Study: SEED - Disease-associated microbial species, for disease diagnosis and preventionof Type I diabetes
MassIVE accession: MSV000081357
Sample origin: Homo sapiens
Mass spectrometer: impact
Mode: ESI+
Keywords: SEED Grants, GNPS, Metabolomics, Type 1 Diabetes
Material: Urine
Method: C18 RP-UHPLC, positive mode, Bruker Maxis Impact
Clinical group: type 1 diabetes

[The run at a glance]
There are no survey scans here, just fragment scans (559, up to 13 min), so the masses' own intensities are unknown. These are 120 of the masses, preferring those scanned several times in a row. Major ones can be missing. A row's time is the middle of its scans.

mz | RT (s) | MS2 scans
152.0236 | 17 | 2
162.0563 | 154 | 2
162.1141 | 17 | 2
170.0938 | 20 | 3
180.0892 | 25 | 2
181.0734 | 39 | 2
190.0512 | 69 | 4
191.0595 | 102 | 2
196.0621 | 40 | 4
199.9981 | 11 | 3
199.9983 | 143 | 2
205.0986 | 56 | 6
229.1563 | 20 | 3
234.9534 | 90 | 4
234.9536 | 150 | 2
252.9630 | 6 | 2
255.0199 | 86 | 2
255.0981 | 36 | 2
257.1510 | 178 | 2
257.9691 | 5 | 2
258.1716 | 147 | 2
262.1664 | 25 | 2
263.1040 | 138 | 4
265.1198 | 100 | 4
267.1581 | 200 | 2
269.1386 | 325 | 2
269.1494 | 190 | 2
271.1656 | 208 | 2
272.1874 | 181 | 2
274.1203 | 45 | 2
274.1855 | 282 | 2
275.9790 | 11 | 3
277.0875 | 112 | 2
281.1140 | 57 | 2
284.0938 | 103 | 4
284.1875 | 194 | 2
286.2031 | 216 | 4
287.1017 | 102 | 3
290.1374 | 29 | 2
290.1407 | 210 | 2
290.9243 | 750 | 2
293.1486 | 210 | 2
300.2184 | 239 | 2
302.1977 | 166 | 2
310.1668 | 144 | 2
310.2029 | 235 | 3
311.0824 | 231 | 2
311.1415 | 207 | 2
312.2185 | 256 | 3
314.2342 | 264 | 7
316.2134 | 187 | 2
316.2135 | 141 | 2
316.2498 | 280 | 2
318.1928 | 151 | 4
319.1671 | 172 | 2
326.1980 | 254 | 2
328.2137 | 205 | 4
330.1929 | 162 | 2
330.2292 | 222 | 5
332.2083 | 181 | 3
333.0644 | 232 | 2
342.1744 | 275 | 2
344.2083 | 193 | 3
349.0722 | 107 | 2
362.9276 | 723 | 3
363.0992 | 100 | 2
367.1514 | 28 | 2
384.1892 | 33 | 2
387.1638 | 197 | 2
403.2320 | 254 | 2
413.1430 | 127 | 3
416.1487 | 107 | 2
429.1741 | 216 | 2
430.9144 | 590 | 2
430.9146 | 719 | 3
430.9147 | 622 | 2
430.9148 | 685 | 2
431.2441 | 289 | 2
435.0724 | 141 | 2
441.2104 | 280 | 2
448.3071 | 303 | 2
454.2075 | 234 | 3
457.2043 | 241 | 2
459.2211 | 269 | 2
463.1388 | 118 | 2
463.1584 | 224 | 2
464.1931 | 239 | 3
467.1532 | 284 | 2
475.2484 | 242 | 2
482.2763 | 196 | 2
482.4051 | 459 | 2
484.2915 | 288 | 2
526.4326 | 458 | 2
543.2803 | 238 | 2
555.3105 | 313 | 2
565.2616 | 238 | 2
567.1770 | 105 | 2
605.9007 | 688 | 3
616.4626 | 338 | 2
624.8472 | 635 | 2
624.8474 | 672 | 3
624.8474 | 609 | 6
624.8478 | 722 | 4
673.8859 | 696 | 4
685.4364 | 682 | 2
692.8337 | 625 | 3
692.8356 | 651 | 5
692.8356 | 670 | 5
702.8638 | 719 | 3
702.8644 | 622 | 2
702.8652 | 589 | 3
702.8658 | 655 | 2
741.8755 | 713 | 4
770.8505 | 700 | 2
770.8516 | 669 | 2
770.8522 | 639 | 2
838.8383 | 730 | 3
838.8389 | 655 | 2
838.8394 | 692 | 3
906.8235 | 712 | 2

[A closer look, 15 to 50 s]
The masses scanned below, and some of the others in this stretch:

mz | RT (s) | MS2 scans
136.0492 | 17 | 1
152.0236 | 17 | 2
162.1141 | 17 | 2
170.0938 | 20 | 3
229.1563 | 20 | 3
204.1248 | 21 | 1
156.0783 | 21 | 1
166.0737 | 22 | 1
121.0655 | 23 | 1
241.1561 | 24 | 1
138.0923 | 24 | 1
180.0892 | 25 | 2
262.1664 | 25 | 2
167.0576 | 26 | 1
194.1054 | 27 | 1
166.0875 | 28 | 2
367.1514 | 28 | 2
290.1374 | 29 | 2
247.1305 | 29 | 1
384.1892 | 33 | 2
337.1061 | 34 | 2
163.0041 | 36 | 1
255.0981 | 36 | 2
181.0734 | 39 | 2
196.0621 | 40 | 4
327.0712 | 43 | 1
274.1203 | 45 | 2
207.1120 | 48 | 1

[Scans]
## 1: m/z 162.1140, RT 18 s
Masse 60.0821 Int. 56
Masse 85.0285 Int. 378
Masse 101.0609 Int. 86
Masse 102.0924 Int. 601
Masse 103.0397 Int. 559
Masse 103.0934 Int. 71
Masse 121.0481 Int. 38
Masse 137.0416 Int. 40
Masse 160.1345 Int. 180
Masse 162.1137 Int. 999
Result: Ion formula C7H16NO3+; adduct and structure open. Estimated probability 1.00.
Peaks:
162.1137 C7H16NO3+ (precursor)
103.0397 C4H7O3+ loss of C3H9N
102.0924 C5H12NO+ loss of C2H4O2
101.0609 C5H9O2+ loss of C2H7NO
85.0285 C4H5O2+
60.0821 C3H10N+

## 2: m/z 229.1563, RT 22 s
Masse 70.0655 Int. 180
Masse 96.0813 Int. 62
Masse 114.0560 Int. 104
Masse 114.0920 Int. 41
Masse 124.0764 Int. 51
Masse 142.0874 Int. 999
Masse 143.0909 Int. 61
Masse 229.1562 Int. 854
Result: [M]+ of C11H21N2O3; best candidate, uncertain: Tmap, CC(C(=O)N1CCCC1C(=O)[O-])[N+](C)(C)C. Estimated probability 0.68.
Peaks:
229.1562 C11H21N2O3+ (precursor)
142.0874 C7H12NO2+ loss of C4H9NO
124.0764 C7H10NO+
114.0920 C6H12NO+
114.0560 C5H8NO2+
96.0813 C6H10N+
70.0655 C4H8N+
Possible structures (probability):
Tmap, CC(C(=O)N1CCCC1C(=O)[O-])[N+](C)(C)C as [M]+ (0.68)
C[N+](C)(C)CCC(=O)N1CCCC1C(=O)O as [M]+ (in silico) (0.03)
not listed (0.29)

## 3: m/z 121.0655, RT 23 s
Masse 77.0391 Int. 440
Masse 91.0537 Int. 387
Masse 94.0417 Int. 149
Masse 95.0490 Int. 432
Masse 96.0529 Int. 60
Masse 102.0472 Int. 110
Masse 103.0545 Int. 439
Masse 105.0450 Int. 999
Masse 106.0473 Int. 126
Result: Ion formula C8H9O+; adduct and structure open. Estimated probability 1.00.
Peaks:
103.0545 C8H7+ loss of H2O
102.0472 C8H6+•
95.0490 C6H7O+ loss of C2H2
94.0417 C6H6O+•
91.0537 C7H7+ loss of CH2O
77.0391 C6H5+ loss of C2H4O

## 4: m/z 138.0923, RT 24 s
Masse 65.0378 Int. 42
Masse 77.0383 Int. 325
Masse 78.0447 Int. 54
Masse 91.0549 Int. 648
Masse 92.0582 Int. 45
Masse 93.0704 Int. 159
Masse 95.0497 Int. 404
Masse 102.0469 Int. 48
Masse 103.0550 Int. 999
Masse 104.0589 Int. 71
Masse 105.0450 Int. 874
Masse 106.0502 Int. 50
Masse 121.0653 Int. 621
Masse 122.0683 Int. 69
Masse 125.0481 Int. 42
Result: Ion formula C8H12NO+; adduct and structure open. Estimated probability 1.00. Class: Benzene and substituted derivatives.
Peaks:
121.0653 C8H9O+ loss of NH3
103.0550 C8H7+ loss of H2O + NH3
95.0497 C6H7O+ loss of C2H5N
93.0704 C7H9+ loss of CH3NO
91.0549 C7H7+ loss of CH5NO
77.0383 C6H5+ loss of C2H7NO
65.0378 C5H5+ loss of C3H7NO

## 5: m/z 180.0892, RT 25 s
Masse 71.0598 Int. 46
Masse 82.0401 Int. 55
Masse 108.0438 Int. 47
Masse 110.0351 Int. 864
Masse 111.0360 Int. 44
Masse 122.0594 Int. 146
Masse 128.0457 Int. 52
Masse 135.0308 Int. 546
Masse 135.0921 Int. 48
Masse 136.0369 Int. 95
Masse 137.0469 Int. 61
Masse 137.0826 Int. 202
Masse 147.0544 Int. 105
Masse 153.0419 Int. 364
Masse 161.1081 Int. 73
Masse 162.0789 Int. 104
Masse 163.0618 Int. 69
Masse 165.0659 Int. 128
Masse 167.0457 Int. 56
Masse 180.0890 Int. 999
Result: Ion formula C7H10N5O+; adduct and structure open. Estimated probability 1.00. Class: Imidazopyrimidines.
Peaks:
180.0890 C7H10N5O+ (precursor)
165.0659 C6H7N5O+•
163.0618 C7H7N4O+ loss of NH3
162.0789 C7H8N5+ loss of H2O
147.0544 C6H5N5+•
137.0826 C6H9N4+ loss of HNCO
137.0469 C5H5N4O+ loss of C2H5N
135.0308 C5H3N4O+ loss of C2H7N
122.0594 C5H6N4+•
110.0351 C4H4N3O+ loss of C3H6N2
82.0401 C3H4N3+ loss of C4H6N2O
71.0598 C3H7N2+

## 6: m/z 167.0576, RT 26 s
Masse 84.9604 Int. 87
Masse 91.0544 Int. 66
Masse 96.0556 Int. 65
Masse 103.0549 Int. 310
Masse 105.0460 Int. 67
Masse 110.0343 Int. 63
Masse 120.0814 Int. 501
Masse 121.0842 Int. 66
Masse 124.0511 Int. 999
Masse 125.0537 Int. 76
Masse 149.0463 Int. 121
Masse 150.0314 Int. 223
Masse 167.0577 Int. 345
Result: Likely formula C6H6N4O2 ([M+H]+, ion C6H7N4O2+). This scan alone may not settle the call. Estimated probability 0.93.
Peaks:
167.0577 C6H7N4O2+ (precursor)
150.0314 C6H4N3O2+ loss of NH3
149.0463 C6H5N4O+ loss of H2O
124.0511 C5H6N3O+ loss of HNCO
96.0556 C4H6N3+ loss of C2HNO2
Possible structures for C6H6N4O2 [M+H]+ (probability):
3-Methylxanthine, Cn1c(=O)[nH]c(=O)c2[nH]cnc21 (0.16)
7-methylxanthine, Cn1cnc2nc(O)nc(O)c21 (0.08)
1-Methylxanthine, Cn1c(=O)[nH]c2nc[nH]c2c1=O (0.06)
2-methoxy-1,7-dihydropurin-6-one, COc1nc2nc[nH]c2c(=O)[nH]1 (0.03)
not listed (0.67)

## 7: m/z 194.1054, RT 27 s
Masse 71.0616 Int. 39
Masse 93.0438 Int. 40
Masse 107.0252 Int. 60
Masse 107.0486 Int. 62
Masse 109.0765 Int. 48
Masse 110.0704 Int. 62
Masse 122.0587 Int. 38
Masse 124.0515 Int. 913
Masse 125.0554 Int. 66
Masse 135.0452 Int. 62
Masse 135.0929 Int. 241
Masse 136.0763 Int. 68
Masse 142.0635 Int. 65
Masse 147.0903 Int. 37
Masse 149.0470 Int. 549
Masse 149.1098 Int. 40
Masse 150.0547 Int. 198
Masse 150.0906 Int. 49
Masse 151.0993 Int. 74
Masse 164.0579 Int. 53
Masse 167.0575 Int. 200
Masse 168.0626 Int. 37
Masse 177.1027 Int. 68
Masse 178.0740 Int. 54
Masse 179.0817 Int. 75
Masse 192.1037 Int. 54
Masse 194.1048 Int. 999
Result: Likely formula C8H11N5O ([M+H]+, ion C8H12N5O+). Estimated probability 0.99.
Peaks:
194.1048 C8H12N5O+ (precursor)
178.0740 C7H8N5O+ loss of CH4
164.0579 C6H6N5O+ loss of C2H6
151.0993 C7H11N4+ loss of HNCO
150.0547 C6H6N4O+•
149.0470 C6H5N4O+ loss of C2H7N
124.0515 C5H6N3O+ loss of C3H6N2
109.0765 C6H9N2+ loss of C2H3N3O
107.0252 C5H3N2O+ loss of C3H9N3
71.0616 C3H7N2+
Possible structures for C8H11N5O [M+H]+ (probability):
CN(C)c1nc(O)c2c(ncn2C)n1 (0.09)
2-(dimethylamino)-9-methyl-1H-purin-6-one, CN(C)c1nc2c(ncn2C)c(=O)[nH]1 (0.06)
not listed (0.85)

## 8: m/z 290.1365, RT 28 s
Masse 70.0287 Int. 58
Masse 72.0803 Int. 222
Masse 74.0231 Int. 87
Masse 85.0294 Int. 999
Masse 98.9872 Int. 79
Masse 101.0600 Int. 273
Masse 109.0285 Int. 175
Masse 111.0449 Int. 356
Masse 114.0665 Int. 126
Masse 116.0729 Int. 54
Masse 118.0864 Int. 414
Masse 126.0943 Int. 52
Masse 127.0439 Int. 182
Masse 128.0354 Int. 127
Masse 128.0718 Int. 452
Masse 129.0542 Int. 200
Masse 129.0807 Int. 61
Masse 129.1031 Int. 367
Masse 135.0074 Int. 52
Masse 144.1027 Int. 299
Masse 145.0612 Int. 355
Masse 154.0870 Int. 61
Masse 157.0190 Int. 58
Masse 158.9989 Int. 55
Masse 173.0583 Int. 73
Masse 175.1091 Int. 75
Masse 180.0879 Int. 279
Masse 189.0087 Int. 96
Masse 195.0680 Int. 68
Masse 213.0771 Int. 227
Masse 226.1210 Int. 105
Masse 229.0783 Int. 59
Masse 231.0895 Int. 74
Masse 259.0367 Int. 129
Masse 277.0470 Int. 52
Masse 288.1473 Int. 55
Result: Likely formula C11H19N3O6 ([M+H]+, ion C11H20N3O6+). This scan alone may not settle the call. Estimated probability 0.89.
Peaks:
231.0895 C10H15O6+ loss of CH5N3
226.1210 C10H16N3O3+ loss of CH2O2 + H2O
213.0771 C10H13O5+ loss of CH7N3O
180.0879 C6H14NO5+
175.1091 C7H15N2O3+
154.0870 C8H12NO2+
145.0612 C5H9N2O3+
144.1027 C7H14NO2+
129.1031 C6H13N2O+
128.0718 C6H10NO2+
128.0354 C5H6NO3+
118.0864 C5H12NO2+
114.0665 C4H8N3O+
111.0449 C6H7O2+
109.0285 C6H5O2+
101.0600 C5H9O2+
85.0294 C4H5O2+
74.0231 C2H4NO2+
72.0803 C4H10N+
70.0287 C3H4NO+

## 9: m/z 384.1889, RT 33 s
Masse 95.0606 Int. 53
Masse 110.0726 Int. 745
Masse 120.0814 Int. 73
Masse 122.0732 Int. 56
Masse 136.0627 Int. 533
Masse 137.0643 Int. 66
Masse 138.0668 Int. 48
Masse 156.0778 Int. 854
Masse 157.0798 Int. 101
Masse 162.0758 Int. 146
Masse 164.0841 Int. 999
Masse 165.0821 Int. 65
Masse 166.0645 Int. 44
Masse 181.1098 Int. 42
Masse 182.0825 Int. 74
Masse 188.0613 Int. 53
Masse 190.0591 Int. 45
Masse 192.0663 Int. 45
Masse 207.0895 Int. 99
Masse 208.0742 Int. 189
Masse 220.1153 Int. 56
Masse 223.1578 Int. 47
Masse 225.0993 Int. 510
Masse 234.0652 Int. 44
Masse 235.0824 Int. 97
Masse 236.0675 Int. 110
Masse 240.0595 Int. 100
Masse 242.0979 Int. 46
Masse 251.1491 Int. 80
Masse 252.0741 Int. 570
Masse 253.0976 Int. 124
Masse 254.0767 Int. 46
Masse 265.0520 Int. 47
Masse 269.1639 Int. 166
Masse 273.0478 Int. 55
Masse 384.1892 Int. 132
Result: Tentatively CC(C)CC(NC(=O)C(Cc1cnc[nH]1)NC(=O)C(N)CC(=O)O)C(=O)O or a related isomer (C16H25N5O6, [M+H]+). Estimated probability 0.51.
Peaks:
384.1892 C16H26N5O6+ (precursor)
252.0741 C9H10N5O4+
236.0675 C10H10N3O4+
235.0824 C10H11N4O3+
225.0993 C9H13N4O3+
223.1578 C11H19N4O+
207.0895 C9H11N4O2+
192.0663 C10H10NO3+
182.0825 C9H12NO3+
181.1098 C8H13N4O+
164.0841 C10H12O2+•
156.0778 C6H10N3O2+
136.0627 C5H6N5+
120.0814 C8H10N+
110.0726 C5H8N3+
95.0606 C5H7N2+

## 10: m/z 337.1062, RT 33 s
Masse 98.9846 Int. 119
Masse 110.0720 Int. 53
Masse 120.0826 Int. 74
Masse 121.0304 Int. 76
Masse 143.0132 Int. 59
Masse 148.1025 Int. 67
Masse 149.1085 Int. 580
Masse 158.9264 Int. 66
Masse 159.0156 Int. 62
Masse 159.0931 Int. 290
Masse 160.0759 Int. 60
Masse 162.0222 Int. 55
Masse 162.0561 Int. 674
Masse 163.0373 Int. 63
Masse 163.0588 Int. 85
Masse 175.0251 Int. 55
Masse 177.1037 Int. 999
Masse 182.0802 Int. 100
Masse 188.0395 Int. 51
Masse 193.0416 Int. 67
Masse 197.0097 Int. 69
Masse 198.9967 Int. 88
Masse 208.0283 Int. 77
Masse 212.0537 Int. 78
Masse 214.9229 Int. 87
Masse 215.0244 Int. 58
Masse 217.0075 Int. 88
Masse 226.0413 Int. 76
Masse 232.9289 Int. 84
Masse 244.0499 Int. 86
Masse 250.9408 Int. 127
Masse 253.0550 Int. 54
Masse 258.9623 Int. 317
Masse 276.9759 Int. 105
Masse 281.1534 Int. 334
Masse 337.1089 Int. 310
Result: Ion formula probably C18H18NaO5+. This ion alone may not settle the call. Much of the strong signal is not assigned to this ion.

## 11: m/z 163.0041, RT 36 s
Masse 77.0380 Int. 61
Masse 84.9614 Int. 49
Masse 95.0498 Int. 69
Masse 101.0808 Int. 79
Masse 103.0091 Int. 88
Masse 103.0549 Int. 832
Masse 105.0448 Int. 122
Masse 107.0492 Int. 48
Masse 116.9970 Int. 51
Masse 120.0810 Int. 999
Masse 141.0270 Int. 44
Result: Not annotated.

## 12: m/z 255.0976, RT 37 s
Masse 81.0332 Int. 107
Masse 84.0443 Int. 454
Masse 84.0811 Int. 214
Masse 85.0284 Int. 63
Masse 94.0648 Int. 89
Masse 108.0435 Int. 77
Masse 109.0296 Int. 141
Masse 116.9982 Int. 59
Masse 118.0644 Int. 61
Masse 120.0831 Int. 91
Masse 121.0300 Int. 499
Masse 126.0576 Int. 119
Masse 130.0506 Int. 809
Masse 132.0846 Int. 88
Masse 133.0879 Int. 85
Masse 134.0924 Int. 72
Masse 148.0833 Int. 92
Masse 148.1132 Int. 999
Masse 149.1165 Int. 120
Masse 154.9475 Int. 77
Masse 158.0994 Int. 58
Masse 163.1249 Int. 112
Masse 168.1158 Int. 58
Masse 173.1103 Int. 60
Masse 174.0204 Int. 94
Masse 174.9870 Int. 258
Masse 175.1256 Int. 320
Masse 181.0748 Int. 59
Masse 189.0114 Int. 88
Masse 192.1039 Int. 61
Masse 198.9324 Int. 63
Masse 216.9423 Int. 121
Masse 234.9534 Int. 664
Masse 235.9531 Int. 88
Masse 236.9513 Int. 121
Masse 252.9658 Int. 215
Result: Ion formula C11H15N2O5+; adduct and structure open. Estimated probability 0.98. Class: Carboxylic acids and derivatives.
Peaks:
148.1132 C10H14N+
130.0506 C5H8NO3+
121.0300 C7H5O2+
109.0296 C6H5O2+
94.0648 C6H8N+
85.0284 C4H5O2+
84.0811 C5H10N+
84.0443 C4H6NO+
81.0332 C5H5O+

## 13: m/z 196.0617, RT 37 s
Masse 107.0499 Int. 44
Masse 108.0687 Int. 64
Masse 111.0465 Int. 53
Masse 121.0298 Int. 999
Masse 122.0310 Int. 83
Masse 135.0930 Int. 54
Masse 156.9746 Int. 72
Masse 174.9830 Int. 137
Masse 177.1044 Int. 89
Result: Ion formula C9H10NO4+; adduct and structure open. This scan alone may not settle the call. Estimated probability 0.95.
Peaks:
121.0298 C7H5O2+ loss of C2H5NO2
107.0499 C7H7O+ loss of C2H3NO3

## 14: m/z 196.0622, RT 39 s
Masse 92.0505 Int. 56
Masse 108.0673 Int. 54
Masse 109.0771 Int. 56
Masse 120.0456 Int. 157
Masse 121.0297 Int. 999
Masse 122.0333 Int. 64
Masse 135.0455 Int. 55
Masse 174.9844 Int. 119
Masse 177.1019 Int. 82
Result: Likely formula C9H9NO4 ([M+H]+, ion C9H10NO4+). This scan alone may not settle the call. Estimated probability 0.83.
Peaks:
135.0455 C8H7O2+ loss of CH3NO2
121.0297 C7H5O2+ loss of C2H5NO2
120.0456 C7H6NO+ loss of C2H4O3
92.0505 C6H6N+
Possible structures for C9H9NO4 [M+H]+ (probability):
4-Hydroxyhippuric acid, O=C(O)CNC(=O)c1ccc(O)cc1 (0.09)
salamidacetic acid, NC(=O)c1ccccc1OCC(=O)O (0.08)
m-Hydroxyhippuric acid, O=C(O)CNC(=O)c1cccc(O)c1 (0.05)
not listed (0.78)

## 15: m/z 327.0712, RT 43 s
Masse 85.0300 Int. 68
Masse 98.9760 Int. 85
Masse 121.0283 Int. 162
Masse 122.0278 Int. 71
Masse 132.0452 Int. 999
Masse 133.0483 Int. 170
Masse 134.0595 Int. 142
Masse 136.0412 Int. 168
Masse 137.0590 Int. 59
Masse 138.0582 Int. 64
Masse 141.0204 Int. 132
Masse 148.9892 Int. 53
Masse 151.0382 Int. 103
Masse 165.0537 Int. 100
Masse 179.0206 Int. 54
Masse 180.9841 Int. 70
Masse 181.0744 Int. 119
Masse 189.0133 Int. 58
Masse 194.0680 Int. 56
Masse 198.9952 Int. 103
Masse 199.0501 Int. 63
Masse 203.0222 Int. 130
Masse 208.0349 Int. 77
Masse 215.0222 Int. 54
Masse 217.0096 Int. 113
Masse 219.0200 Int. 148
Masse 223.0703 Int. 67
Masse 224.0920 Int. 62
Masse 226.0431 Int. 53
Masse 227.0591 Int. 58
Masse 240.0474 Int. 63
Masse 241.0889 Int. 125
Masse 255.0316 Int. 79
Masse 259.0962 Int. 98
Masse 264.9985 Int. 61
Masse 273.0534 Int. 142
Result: Ion formula probably C12H16NaO9+. This ion alone may not settle the call. Much of the strong signal is not assigned to this ion.

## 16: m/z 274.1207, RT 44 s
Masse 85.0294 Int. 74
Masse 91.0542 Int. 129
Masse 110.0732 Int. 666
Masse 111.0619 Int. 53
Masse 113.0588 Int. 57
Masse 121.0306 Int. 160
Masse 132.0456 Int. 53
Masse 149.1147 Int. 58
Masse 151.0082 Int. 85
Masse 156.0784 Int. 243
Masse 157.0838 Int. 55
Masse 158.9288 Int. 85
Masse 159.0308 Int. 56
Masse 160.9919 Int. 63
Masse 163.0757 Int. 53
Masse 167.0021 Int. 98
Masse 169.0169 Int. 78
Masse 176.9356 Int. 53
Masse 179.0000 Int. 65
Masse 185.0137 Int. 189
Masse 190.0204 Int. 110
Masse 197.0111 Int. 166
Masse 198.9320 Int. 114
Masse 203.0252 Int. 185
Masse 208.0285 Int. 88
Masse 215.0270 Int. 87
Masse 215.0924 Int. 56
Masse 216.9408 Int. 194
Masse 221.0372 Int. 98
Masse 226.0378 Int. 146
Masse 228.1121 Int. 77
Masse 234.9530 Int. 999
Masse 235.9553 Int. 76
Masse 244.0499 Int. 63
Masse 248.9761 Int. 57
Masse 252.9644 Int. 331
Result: Ion formula probably C14H16N3O3+. Much of the strong signal is not assigned to this ion.

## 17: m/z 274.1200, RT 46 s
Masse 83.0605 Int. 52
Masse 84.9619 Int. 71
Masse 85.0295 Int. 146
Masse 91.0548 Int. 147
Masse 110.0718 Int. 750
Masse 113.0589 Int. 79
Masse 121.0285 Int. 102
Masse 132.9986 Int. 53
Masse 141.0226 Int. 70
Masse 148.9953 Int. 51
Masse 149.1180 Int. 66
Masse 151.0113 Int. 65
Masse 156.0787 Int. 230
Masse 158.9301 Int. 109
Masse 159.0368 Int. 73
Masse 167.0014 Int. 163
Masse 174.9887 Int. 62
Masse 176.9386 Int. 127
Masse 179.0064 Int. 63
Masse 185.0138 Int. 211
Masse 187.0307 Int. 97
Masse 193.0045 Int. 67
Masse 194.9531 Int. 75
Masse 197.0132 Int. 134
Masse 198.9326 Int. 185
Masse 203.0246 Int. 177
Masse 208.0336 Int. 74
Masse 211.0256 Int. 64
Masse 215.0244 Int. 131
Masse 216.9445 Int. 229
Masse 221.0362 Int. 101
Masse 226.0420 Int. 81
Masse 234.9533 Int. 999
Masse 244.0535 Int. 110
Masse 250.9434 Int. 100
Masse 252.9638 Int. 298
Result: Ion formula probably C14H16N3O3+. Much of the strong signal is not assigned to this ion.

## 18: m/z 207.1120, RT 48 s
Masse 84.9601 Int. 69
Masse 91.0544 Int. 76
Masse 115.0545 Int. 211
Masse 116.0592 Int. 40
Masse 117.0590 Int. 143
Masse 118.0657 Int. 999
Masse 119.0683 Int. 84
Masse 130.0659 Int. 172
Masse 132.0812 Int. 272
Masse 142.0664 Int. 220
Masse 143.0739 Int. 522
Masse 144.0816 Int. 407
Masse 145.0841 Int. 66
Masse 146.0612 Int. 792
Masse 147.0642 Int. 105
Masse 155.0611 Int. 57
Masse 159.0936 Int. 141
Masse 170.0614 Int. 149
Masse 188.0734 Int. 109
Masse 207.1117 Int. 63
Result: Ion formula C9H16N2NaO2+; adduct and structure open. This ion alone may not settle the call. Much of the strong signal is not assigned to this ion.

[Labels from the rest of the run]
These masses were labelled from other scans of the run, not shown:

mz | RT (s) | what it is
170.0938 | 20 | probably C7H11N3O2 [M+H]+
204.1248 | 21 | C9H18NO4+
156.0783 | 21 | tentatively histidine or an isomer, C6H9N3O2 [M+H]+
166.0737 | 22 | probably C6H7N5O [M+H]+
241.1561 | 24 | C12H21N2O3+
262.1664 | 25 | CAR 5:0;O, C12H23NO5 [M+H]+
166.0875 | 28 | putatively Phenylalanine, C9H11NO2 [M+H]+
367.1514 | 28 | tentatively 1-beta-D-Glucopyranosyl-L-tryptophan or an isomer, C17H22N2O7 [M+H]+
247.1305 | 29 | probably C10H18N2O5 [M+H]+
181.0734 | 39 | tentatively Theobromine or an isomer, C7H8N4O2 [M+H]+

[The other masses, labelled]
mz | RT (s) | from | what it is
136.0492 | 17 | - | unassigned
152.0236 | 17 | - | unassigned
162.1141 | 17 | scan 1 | C7H16NO3+
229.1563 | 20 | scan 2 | tentatively Tmap, C11H21N2O3 [M]+
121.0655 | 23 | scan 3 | C8H9O+
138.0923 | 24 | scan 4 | C8H12NO+
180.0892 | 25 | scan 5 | C7H10N5O+
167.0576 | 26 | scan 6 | probably C6H6N4O2 [M+H]+
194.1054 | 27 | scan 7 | probably C8H11N5O [M+H]+
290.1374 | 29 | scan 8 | probably C11H19N3O6 [M+H]+
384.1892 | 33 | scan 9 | tentatively CC(C)CC(NC(=O)C(Cc1cnc[nH]1)NC(=O)C(N)CC(=O)O)C(=O)O or an isomer, C16H25N5O6 [M+H]+
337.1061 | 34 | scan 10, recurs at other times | tentatively C18H18NaO5+ (the spectrum may be mixed) (perhaps background, or a peak's tail)
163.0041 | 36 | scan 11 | unassigned
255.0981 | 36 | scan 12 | C11H15N2O5+
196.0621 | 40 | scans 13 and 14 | probably C9H9NO4 [M+H]+
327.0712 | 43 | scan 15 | tentatively C12H16NaO9+ (the spectrum may be mixed)
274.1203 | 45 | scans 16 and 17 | tentatively C14H16N3O3+ (the spectrum may be mixed)
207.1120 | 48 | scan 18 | probably C9H16N2NaO2+ (the spectrum may be mixed)